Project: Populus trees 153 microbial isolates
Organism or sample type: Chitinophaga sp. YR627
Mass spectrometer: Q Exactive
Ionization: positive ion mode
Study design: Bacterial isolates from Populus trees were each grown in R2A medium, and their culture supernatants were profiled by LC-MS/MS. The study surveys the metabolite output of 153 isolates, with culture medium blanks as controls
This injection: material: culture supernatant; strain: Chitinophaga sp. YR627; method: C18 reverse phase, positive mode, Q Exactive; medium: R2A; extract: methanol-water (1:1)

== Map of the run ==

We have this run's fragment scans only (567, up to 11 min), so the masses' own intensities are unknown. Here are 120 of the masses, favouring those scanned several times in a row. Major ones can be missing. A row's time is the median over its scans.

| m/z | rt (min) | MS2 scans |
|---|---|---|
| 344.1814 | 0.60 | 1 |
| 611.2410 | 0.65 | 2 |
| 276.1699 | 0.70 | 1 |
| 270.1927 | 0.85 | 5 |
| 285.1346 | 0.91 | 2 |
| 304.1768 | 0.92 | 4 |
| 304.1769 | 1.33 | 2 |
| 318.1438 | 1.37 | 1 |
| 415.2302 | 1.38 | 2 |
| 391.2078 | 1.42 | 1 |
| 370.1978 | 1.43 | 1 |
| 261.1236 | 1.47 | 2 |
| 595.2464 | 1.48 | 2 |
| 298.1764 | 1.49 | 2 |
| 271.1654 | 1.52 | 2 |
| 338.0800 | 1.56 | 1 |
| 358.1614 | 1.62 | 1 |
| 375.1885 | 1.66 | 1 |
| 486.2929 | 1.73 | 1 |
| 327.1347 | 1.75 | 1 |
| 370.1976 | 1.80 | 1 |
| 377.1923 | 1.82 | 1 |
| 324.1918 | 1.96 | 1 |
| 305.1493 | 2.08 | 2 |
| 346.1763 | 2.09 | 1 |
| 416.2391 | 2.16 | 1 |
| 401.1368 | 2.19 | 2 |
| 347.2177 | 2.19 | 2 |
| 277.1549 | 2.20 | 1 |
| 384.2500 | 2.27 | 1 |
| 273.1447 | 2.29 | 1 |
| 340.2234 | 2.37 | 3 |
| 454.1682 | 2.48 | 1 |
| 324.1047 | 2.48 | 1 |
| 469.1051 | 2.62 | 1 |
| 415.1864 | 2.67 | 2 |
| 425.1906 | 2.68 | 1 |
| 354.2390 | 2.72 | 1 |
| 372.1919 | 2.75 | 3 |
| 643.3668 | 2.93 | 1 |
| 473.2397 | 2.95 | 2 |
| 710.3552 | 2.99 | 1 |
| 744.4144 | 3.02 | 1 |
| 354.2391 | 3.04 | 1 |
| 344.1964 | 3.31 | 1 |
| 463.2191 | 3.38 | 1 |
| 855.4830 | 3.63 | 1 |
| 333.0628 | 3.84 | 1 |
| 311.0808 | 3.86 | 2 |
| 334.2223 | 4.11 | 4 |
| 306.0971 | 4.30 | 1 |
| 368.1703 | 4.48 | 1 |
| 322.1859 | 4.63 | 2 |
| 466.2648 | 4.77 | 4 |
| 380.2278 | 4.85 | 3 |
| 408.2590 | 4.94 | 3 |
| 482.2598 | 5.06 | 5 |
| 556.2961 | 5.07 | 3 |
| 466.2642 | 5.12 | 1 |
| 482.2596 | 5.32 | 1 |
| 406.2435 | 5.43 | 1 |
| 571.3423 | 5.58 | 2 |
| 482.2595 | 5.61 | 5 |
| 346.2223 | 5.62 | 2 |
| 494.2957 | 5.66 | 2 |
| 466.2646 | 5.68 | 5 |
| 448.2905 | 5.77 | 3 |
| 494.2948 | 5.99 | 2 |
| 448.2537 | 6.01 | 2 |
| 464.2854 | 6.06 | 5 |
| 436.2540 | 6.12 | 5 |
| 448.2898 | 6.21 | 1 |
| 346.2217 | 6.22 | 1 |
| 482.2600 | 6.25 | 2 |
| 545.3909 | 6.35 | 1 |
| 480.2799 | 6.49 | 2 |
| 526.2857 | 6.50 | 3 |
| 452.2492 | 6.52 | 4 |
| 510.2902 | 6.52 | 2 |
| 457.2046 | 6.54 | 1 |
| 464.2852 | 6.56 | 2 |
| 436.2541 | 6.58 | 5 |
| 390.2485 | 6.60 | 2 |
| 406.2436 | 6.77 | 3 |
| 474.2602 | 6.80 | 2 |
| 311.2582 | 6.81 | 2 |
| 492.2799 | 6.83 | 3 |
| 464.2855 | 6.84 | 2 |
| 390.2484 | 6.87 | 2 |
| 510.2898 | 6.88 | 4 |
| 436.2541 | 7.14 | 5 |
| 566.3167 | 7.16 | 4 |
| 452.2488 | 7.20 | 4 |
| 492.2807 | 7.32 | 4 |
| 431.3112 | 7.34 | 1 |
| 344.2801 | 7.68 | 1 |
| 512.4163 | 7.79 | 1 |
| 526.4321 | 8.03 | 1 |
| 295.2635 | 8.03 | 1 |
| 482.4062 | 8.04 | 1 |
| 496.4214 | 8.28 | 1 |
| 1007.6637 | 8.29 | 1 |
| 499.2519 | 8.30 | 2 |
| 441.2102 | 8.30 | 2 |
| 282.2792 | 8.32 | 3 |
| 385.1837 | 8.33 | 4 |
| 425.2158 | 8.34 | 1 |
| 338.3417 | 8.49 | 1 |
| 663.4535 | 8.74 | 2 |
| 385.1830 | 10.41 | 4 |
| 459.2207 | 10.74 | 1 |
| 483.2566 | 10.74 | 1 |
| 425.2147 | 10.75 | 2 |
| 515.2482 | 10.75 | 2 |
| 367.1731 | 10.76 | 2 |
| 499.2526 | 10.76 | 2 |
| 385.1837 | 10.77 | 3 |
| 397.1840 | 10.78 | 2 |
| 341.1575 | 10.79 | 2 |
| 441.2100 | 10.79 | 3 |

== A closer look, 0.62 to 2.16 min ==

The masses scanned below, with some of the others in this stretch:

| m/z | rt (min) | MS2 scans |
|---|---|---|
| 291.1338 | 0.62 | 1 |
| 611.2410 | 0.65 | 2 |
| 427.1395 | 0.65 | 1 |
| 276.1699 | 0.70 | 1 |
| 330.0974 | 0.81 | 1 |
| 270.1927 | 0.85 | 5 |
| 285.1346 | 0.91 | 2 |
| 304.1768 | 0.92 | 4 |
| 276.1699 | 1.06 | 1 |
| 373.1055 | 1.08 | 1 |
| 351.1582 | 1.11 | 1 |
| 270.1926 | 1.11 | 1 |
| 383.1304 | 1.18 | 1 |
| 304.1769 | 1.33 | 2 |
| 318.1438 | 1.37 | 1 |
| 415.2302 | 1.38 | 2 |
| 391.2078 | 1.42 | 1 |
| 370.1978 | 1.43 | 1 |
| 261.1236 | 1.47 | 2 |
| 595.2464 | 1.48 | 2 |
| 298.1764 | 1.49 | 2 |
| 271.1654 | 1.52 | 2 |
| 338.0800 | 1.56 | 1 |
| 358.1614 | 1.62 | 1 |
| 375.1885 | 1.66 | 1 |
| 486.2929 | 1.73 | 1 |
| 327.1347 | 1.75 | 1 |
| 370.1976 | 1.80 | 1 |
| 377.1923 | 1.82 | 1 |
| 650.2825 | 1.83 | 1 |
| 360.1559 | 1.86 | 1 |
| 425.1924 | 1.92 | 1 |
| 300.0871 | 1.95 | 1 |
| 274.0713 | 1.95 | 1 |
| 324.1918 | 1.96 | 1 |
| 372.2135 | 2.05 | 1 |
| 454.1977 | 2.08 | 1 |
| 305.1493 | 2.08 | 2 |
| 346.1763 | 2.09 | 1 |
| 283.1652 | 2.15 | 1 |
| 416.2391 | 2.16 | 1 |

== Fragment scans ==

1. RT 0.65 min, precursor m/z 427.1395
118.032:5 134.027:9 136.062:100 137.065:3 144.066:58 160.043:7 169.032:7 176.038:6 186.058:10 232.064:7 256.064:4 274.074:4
Likely formula C16H22N6O6S ([M+H]+, ion C16H23N6O6S+).
Structure candidates for C16H22N6O6S [M+H]+, most likely first:
- CC(=O)NC(CCSCC1OC(n2cnc3c(N)ncnc32)C(O)C1O)C(=O)O (in silico) (21%)
- something else (79%)
Assigned peaks:
- m/z 118.032 C4H8NOS+
- m/z 134.027 C4H8NO2S+
- m/z 136.062 C5H6N5+
- m/z 144.066 C6H10NO3+
- m/z 160.043 C6H10NO2S+
- m/z 169.032 C8H9O2S+
- m/z 176.038 C6H10NO3S+
- m/z 186.058 C8H12NO2S+
- m/z 232.064 C9H14NO4S+
- m/z 256.064 C11H14NO4S+

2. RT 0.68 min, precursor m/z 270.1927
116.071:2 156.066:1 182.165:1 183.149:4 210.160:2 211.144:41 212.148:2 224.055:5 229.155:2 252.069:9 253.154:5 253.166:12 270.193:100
Likely formula C12H23N5O2 ([M+H]+, ion C12H24N5O2+).
Structure candidates for C12H23N5O2 [M+H]+, most likely first:
- cyclo(L-Leu-Arg), CC(C)CC1NC(=O)C(CCCNC(=N)N)NC1=O (43%)
- CCC(C)C1NC(=O)C(CCCNC(=N)N)NC1=O (in silico) (4%)
- something else (53%)
Assigned peaks:
- m/z 116.071 C5H10NO2+
- m/z 183.149 C10H19N2O+ (C2H5N3O lost)
- m/z 210.160 C11H20N3O+ (CH4N2O lost)
- m/z 211.144 C11H19N2O2+ (CH5N3 lost)
- m/z 253.166 C12H21N4O2+ (NH3 lost)
- m/z 270.193 precursor

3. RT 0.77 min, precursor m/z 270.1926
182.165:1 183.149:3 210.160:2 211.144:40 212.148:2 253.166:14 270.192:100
Likely formula C12H23N5O2 ([M+H]+, ion C12H24N5O2+). Likely class: Carboxylic acids and derivatives.
Structure candidates for C12H23N5O2 [M+H]+, most likely first:
- cyclo(L-Leu-Arg), CC(C)CC1NC(=O)C(CCCNC(=N)N)NC1=O (43%)
- CCC(C)C1NC(=O)C(CCCNC(=N)N)NC1=O (in silico) (4%)
- something else (53%)
Assigned peaks:
- m/z 183.149 C10H19N2O+ (C2H5N3O lost)
- m/z 210.160 C11H20N3O+ (CH4N2O lost)
- m/z 211.144 C11H19N2O2+ (CH5N3 lost)
- m/z 253.166 C12H21N4O2+ (NH3 lost)
- m/z 270.192 precursor

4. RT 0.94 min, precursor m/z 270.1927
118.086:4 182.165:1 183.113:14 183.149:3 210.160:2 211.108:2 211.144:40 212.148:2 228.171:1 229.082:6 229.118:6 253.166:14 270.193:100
Likely formula C12H23N5O2 ([M+H]+, ion C12H24N5O2+). Likely class: Carboxylic acids and derivatives.
Structure candidates for C12H23N5O2 [M+H]+, most likely first:
- cyclo(L-Leu-Arg), CC(C)CC1NC(=O)C(CCCNC(=N)N)NC1=O (50%)
- CCC(C)C1NC(=O)C(CCCNC(=N)N)NC1=O (in silico) (6%)
- something else (44%)
Assigned peaks:
- m/z 118.086 C5H12NO2+
- m/z 183.113 C9H15N2O2+ (C3H9N3 lost)
- m/z 183.149 C10H19N2O+ (C2H5N3O lost)
- m/z 210.160 C11H20N3O+ (CH4N2O lost)
- m/z 211.144 C11H19N2O2+ (CH5N3 lost)
- m/z 253.166 C12H21N4O2+ (NH3 lost)
- m/z 270.193 precursor

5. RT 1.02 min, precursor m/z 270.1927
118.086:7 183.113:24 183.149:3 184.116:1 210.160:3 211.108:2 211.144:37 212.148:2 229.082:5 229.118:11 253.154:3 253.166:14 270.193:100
Likely formula C12H23N5O2 ([M+H]+, ion C12H24N5O2+). Likely class: Carboxylic acids and derivatives.
Structure candidates for C12H23N5O2 [M+H]+, most likely first:
- cyclo(L-Leu-Arg), CC(C)CC1NC(=O)C(CCCNC(=N)N)NC1=O (50%)
- CCC(C)C1NC(=O)C(CCCNC(=N)N)NC1=O (in silico) (6%)
- something else (44%)
Assigned peaks:
- m/z 118.086 C5H12NO2+
- m/z 183.113 C9H15N2O2+ (C3H9N3 lost)
- m/z 183.149 C10H19N2O+ (C2H5N3O lost)
- m/z 210.160 C11H20N3O+ (CH4N2O lost)
- m/z 211.144 C11H19N2O2+ (CH5N3 lost)
- m/z 253.166 C12H21N4O2+ (NH3 lost)
- m/z 270.193 precursor

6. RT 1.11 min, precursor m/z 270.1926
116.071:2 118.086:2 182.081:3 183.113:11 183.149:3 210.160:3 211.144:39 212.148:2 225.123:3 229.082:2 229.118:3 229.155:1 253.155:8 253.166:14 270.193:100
Likely formula C12H23N5O2 ([M+H]+, ion C12H24N5O2+). Likely class: Carboxylic acids and derivatives.
Structure candidates for C12H23N5O2 [M+H]+, most likely first:
- cyclo(L-Leu-Arg), CC(C)CC1NC(=O)C(CCCNC(=N)N)NC1=O (10%)
- something else (90%)
Assigned peaks:
- m/z 116.071 C5H10NO2+
- m/z 118.086 C5H12NO2+
- m/z 183.113 C9H15N2O2+ (C3H9N3 lost)
- m/z 183.149 C10H19N2O+ (C2H5N3O lost)
- m/z 210.160 C11H20N3O+ (CH4N2O lost)
- m/z 211.144 C11H19N2O2+ (CH5N3 lost)
- m/z 253.166 C12H21N4O2+ (NH3 lost)
- m/z 270.193 precursor

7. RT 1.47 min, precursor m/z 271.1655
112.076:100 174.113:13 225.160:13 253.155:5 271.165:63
Likely formula C13H22N2O4 ([M+H]+, ion C13H23N2O4+).
Assigned peaks:
- m/z 112.076 C6H10NO+
- m/z 174.113 C8H16NO3+ (C5H7NO lost)
- m/z 225.160 C12H21N2O2+ (CH2O2 lost)
- m/z 253.155 C13H21N2O3+ (H2O lost)
- m/z 271.165 precursor

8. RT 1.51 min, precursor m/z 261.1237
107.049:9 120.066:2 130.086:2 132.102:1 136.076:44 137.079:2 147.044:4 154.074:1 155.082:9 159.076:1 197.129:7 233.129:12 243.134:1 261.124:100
Formula C14H16N2O3, ion [M+H]+. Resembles cyclo(tyrosyl-prolyl) (O=C1C(Cc2ccc(O)cc2)N=C(O)C2CCCN12) but not peak for peak; possibly an isomer. (Carboxylic acids and derivatives).
Assigned peaks:
- m/z 107.049 C7H7O+
- m/z 136.076 C8H10NO+
- m/z 147.044 C9H7O2+
- m/z 155.082 C7H11N2O2+
- m/z 233.129 C13H17N2O2+ (CO lost)
- m/z 261.124 precursor

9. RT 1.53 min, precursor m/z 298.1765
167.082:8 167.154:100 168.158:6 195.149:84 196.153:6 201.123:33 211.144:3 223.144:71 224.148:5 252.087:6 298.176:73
Tentative composition C14H24N3O4+.
Assigned peaks:
- m/z 167.082 C8H11N2O2+
- m/z 167.154 C10H19N2+
- m/z 195.149 C11H19N2O+
- m/z 201.123 C9H17N2O3+ (C5H7NO lost)
- m/z 223.144 C12H19N2O2+ (C2H5NO2 lost)
- m/z 298.176 precursor

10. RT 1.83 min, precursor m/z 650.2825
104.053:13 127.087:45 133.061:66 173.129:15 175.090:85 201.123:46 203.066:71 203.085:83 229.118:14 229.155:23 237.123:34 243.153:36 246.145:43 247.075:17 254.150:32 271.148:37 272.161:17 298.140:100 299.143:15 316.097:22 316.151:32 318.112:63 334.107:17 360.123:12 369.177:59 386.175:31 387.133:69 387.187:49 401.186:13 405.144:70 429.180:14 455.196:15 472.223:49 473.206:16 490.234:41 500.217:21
Small ions: 173.129 C8H17N2O2+, 127.087 C6H11N2O+.

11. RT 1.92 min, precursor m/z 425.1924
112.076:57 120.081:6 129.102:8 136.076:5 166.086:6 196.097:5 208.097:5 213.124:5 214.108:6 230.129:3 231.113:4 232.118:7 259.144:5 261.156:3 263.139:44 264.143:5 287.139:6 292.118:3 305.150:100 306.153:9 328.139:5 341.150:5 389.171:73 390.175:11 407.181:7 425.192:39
Likely formula C20H28N2O8 ([M+H]+, ion C20H29N2O8+).
Assigned peaks:
- m/z 112.076 C6H10NO+
- m/z 120.081 C8H10N+
- m/z 129.102 C6H13N2O+
- m/z 136.076 C8H10NO+
- m/z 166.086 C9H12NO2+
- m/z 196.097 C10H14NO3+
- m/z 208.097 C11H14NO3+
- m/z 213.124 C10H17N2O3+
- m/z 214.108 C10H16NO4+
- m/z 232.118 C10H18NO5+
- m/z 259.144 C15H19N2O2+
- m/z 263.139 C14H19N2O3+
- m/z 287.139 C16H19N2O3+
- m/z 305.150 C16H21N2O4+
- m/z 328.139 C15H22NO7+ (C5H7NO lost)
- m/z 341.150 C19H21N2O4+
- m/z 389.171 C20H25N2O6+ (2 H2O lost)
- m/z 407.181 C20H27N2O7+ (H2O lost)
- m/z 425.192 precursor

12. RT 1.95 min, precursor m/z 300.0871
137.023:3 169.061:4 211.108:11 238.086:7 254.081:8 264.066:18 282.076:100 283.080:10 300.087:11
Tentative composition C16H14NO5+.
Assigned peaks:
- m/z 238.086 C15H12NO2+ (CH2O3 lost)
- m/z 254.081 C15H12NO3+ (CH2O2 lost)
- m/z 264.066 C16H10NO3+ (2 H2O lost)
- m/z 282.076 C16H12NO4+ (H2O lost)
- m/z 300.087 precursor

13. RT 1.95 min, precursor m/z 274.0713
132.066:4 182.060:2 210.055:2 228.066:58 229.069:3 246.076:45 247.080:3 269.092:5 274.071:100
Likely formula C14H11NO5 ([M+H]+, ion C14H12NO5+).
Assigned peaks:
- m/z 228.066 C13H10NO3+ (CH2O2 lost)
- m/z 246.076 C13H12NO4+ (CO lost)
- m/z 274.071 precursor

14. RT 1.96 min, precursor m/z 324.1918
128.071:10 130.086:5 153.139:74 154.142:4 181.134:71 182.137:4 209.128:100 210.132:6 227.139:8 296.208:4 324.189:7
Likely formula C16H25N3O4 ([M+H]+, ion C16H26N3O4+).
Assigned peaks:
- m/z 128.071 C6H10NO2+
- m/z 130.086 C6H12NO2+
- m/z 153.139 C9H17N2+
- m/z 181.134 C10H17N2O+
- m/z 209.128 C11H17N2O2+
- m/z 227.139 C11H19N2O3+ (C5H7NO lost)
- m/z 324.189 precursor

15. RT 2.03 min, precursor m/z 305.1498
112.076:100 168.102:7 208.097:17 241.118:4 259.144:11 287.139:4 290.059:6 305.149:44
Likely formula C16H20N2O4 ([M+H]+, ion C16H21N2O4+). Likely class: Carboxylic acids and derivatives.
Structure candidates for C16H20N2O4 [M+H]+, most likely first:
- CC(=O)N1CCCC1C(=O)NC(Cc1ccccc1)C(=O)O (23%)
- CC(=O)NC(Cc1ccccc1)C(=O)N1CCCC1C(=O)O (4%)
- something else (73%)
Assigned peaks:
- m/z 112.076 C6H10NO+
- m/z 168.102 C9H14NO2+
- m/z 208.097 C11H14NO3+ (C5H7NO lost)
- m/z 259.144 C15H19N2O2+ (CH2O2 lost)
- m/z 305.149 precursor

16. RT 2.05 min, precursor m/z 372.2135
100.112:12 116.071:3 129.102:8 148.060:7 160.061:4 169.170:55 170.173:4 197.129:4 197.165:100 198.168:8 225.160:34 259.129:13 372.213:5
Likely formula C17H29N3O6 ([M+H]+, ion C17H30N3O6+).
Assigned peaks:
- m/z 100.112 C6H14N+
- m/z 129.102 C6H13N2O+
- m/z 148.060 C5H10NO4+
- m/z 169.170 C10H21N2+
- m/z 197.129 C10H17N2O2+
- m/z 197.165 C11H21N2O+
- m/z 225.160 C12H21N2O2+
- m/z 259.129 C11H19N2O5+
- m/z 372.213 precursor

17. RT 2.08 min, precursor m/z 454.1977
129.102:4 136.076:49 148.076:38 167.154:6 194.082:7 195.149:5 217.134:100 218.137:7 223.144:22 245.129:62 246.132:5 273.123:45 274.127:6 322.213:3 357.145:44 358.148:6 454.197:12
Likely formula C24H27N3O6 ([M+H]+, ion C24H28N3O6+). Likely class: Carboxylic acids and derivatives.
Assigned peaks:
- m/z 129.102 C6H13N2O+
- m/z 136.076 C8H10NO+
- m/z 148.076 C9H10NO+
- m/z 167.154 C10H19N2+
- m/z 194.082 C10H12NO3+
- m/z 195.149 C11H19N2O+
- m/z 217.134 C13H17N2O+
- m/z 223.144 C12H19N2O2+
- m/z 245.129 C14H17N2O2+
- m/z 273.123 C15H17N2O3+
- m/z 357.145 C19H21N2O5+ (C5H7NO lost)
- m/z 454.197 precursor

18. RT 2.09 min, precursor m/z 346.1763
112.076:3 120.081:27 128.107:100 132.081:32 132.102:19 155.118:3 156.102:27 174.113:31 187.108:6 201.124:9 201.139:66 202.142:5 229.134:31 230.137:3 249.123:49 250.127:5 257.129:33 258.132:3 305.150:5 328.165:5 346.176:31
Level 4: C18H23N3O4 | [M+H]+.
Assigned peaks:
- m/z 120.081 C8H10N+
- m/z 128.107 C7H14NO+
- m/z 132.081 C9H10N+
- m/z 132.102 C6H14NO2+
- m/z 156.102 C8H14NO2+
- m/z 174.113 C8H16NO3+
- m/z 187.108 C8H15N2O3+
- m/z 201.124 C9H17N2O3+
- m/z 201.139 C13H17N2+
- m/z 229.134 C14H17N2O+
- m/z 249.123 C13H17N2O3+ (C5H7NO lost)
- m/z 257.129 C15H17N2O2+ (C3H7NO2 lost)
- m/z 305.150 C16H21N2O4+ (C2H3N lost)
- m/z 328.165 C18H22N3O3+ (H2O lost)
- m/z 346.176 precursor

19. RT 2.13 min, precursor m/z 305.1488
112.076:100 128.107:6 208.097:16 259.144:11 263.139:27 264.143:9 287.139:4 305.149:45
Likely formula C16H20N2O4 ([M+H]+, ion C16H21N2O4+).
Structure candidates for C16H20N2O4 [M+H]+, most likely first:
- CC(=O)N1CCCC1C(=O)NC(Cc1ccccc1)C(=O)O (23%)
- CC(=O)NC(Cc1ccccc1)C(=O)N1CCCC1C(=O)O (4%)
- something else (73%)
Assigned peaks:
- m/z 112.076 C6H10NO+
- m/z 128.107 C7H14NO+
- m/z 208.097 C11H14NO3+ (C5H7NO lost)
- m/z 259.144 C15H19N2O2+ (CH2O2 lost)
- m/z 263.139 C14H19N2O3+ (C2H2O lost)
- m/z 287.139 C16H19N2O3+ (H2O lost)
- m/z 305.149 precursor

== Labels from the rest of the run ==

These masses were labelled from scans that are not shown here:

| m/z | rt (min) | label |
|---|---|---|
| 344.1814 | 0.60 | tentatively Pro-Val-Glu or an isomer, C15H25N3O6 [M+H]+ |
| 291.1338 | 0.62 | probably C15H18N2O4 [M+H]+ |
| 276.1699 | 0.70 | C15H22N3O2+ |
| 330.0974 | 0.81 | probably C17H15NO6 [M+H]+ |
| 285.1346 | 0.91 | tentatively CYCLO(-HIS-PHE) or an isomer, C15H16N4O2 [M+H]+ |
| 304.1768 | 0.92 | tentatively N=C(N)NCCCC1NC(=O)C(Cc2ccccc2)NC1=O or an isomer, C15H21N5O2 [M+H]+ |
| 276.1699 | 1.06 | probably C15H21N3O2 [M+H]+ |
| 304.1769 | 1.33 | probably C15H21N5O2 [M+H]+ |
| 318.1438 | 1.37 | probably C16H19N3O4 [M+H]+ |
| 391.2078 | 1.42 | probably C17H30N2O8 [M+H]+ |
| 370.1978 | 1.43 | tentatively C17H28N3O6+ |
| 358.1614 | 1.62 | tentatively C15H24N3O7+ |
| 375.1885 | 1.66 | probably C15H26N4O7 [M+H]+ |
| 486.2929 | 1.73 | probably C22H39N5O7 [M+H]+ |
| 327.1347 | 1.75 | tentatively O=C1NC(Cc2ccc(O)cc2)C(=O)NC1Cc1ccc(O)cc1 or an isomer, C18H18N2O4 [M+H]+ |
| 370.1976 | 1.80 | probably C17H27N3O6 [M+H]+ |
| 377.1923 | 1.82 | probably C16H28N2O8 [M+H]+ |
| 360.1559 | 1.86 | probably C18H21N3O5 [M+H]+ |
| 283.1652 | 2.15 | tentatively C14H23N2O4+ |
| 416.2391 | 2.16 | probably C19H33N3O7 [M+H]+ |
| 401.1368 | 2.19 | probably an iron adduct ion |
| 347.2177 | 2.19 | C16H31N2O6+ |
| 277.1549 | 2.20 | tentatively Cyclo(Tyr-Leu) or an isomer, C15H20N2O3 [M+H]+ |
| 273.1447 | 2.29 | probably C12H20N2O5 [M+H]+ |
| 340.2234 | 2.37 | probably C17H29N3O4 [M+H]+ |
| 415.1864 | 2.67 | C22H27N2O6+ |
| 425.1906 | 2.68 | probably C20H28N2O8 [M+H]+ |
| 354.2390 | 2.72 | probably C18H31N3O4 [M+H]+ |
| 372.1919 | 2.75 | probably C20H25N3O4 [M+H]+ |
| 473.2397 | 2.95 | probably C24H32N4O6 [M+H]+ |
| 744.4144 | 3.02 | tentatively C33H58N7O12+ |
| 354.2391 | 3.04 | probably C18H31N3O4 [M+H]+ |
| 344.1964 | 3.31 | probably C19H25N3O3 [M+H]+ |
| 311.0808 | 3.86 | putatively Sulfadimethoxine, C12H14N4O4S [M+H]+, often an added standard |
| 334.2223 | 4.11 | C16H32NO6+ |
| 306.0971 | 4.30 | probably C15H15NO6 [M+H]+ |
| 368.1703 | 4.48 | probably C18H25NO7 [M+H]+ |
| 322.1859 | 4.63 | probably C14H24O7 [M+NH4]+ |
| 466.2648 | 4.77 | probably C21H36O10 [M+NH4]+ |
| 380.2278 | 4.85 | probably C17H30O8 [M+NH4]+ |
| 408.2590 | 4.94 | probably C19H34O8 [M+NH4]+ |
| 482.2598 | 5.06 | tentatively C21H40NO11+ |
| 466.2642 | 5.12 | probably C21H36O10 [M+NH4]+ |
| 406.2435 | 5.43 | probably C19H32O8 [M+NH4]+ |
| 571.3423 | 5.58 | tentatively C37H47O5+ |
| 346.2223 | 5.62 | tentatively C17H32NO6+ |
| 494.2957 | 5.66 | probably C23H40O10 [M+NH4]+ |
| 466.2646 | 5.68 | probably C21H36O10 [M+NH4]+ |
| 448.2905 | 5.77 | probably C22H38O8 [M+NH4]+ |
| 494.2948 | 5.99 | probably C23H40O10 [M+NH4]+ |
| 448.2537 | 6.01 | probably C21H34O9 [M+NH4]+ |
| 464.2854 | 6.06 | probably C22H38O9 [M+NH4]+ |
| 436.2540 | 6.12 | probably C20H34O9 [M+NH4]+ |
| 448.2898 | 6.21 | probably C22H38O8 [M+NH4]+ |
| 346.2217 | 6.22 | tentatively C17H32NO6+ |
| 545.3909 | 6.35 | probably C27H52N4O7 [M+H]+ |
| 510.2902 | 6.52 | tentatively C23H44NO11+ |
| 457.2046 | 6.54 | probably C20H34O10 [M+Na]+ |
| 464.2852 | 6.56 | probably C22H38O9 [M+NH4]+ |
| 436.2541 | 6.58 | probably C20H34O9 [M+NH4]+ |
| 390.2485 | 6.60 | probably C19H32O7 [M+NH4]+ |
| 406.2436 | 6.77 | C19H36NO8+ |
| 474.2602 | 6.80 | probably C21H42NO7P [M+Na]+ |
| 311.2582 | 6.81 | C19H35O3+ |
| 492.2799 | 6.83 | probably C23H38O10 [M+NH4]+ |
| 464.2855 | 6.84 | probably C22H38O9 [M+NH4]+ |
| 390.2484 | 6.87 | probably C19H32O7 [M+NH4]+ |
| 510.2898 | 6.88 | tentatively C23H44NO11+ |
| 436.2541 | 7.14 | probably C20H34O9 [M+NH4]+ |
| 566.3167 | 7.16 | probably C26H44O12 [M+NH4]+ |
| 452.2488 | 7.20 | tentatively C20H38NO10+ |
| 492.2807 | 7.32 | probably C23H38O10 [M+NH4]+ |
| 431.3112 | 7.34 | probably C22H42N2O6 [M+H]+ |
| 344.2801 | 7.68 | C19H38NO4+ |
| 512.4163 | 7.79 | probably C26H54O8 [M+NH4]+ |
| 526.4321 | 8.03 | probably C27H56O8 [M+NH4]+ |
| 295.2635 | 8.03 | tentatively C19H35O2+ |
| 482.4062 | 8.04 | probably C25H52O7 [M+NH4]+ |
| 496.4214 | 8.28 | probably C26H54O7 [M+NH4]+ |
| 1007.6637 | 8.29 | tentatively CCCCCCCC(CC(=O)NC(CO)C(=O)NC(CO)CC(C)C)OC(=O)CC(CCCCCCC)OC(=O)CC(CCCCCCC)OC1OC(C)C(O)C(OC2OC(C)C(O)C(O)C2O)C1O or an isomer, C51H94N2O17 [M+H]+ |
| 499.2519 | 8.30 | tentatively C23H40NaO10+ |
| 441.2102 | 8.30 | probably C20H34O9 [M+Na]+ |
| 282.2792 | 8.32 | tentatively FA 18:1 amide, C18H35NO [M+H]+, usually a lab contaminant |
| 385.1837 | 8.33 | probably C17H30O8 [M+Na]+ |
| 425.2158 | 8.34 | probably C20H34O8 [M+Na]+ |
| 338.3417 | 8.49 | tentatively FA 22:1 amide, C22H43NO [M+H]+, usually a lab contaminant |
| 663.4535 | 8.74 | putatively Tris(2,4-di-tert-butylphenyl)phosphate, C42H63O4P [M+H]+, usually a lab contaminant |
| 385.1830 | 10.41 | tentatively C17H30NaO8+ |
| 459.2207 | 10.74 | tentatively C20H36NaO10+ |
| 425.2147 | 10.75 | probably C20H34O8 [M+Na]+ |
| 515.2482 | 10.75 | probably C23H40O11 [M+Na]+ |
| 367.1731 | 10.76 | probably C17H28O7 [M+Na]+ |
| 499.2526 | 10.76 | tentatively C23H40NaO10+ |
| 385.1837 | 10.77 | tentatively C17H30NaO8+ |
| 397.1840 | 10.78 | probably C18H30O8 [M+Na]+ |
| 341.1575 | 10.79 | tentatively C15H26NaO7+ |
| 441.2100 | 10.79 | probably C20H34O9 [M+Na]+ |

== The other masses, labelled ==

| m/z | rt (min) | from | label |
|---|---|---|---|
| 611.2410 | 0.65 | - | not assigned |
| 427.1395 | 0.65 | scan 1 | probably C16H22N6O6S [M+H]+ |
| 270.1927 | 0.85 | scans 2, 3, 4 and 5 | probably C12H23N5O2 [M+H]+ |
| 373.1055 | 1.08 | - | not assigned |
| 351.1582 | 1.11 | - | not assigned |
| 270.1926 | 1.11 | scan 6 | probably C12H23N5O2 [M+H]+ |
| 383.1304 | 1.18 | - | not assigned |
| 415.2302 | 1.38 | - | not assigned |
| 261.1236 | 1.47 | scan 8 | tentatively cyclo(tyrosyl-prolyl) or an isomer, C14H16N2O3 [M+H]+ |
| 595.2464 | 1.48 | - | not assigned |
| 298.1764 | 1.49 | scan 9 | tentatively C14H24N3O4+ |
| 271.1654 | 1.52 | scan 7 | probably C13H22N2O4 [M+H]+ |
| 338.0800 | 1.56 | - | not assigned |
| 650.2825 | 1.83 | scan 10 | not assigned |
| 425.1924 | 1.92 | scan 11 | probably C20H28N2O8 [M+H]+ |
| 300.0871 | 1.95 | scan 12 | tentatively C16H14NO5+ |
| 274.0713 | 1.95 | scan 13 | probably C14H11NO5 [M+H]+ |
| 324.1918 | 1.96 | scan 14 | probably C16H25N3O4 [M+H]+ |
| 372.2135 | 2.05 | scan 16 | probably C17H29N3O6 [M+H]+ |
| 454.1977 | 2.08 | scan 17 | probably C24H27N3O6 [M+H]+ |
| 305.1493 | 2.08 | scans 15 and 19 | probably C16H20N2O4 [M+H]+ |
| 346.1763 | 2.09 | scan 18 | probably C18H23N3O4 [M+H]+ |
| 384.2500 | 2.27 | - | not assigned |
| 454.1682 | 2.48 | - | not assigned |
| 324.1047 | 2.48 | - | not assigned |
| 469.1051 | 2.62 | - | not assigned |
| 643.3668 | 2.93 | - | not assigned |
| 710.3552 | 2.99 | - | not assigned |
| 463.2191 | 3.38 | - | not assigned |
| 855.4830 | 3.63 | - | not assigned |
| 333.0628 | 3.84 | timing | probably [M+Na]+ of the molecule that gives 311.0808 (putatively Sulfadimethoxine), often an added standard |
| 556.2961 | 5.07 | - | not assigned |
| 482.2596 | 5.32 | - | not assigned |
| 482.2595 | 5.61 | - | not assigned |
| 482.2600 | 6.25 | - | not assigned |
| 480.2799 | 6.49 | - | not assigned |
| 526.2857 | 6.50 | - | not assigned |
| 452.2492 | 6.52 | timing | probably [M+NH4]+ of the molecule that gives 457.2046 (C20H34O10) |
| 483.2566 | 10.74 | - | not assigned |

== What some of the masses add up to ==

- At 3.86 min, 2 masses probably come from one molecule, putatively Sulfadimethoxine (C12H14N4O4S), often an added standard: 311.0808 [M+H]+ and 333.0628 [M+Na]+.
- At 6.54 min, 2 masses probably come from one molecule, C20H34O10: 457.2046 [M+Na]+ and 452.2492 [M+NH4]+.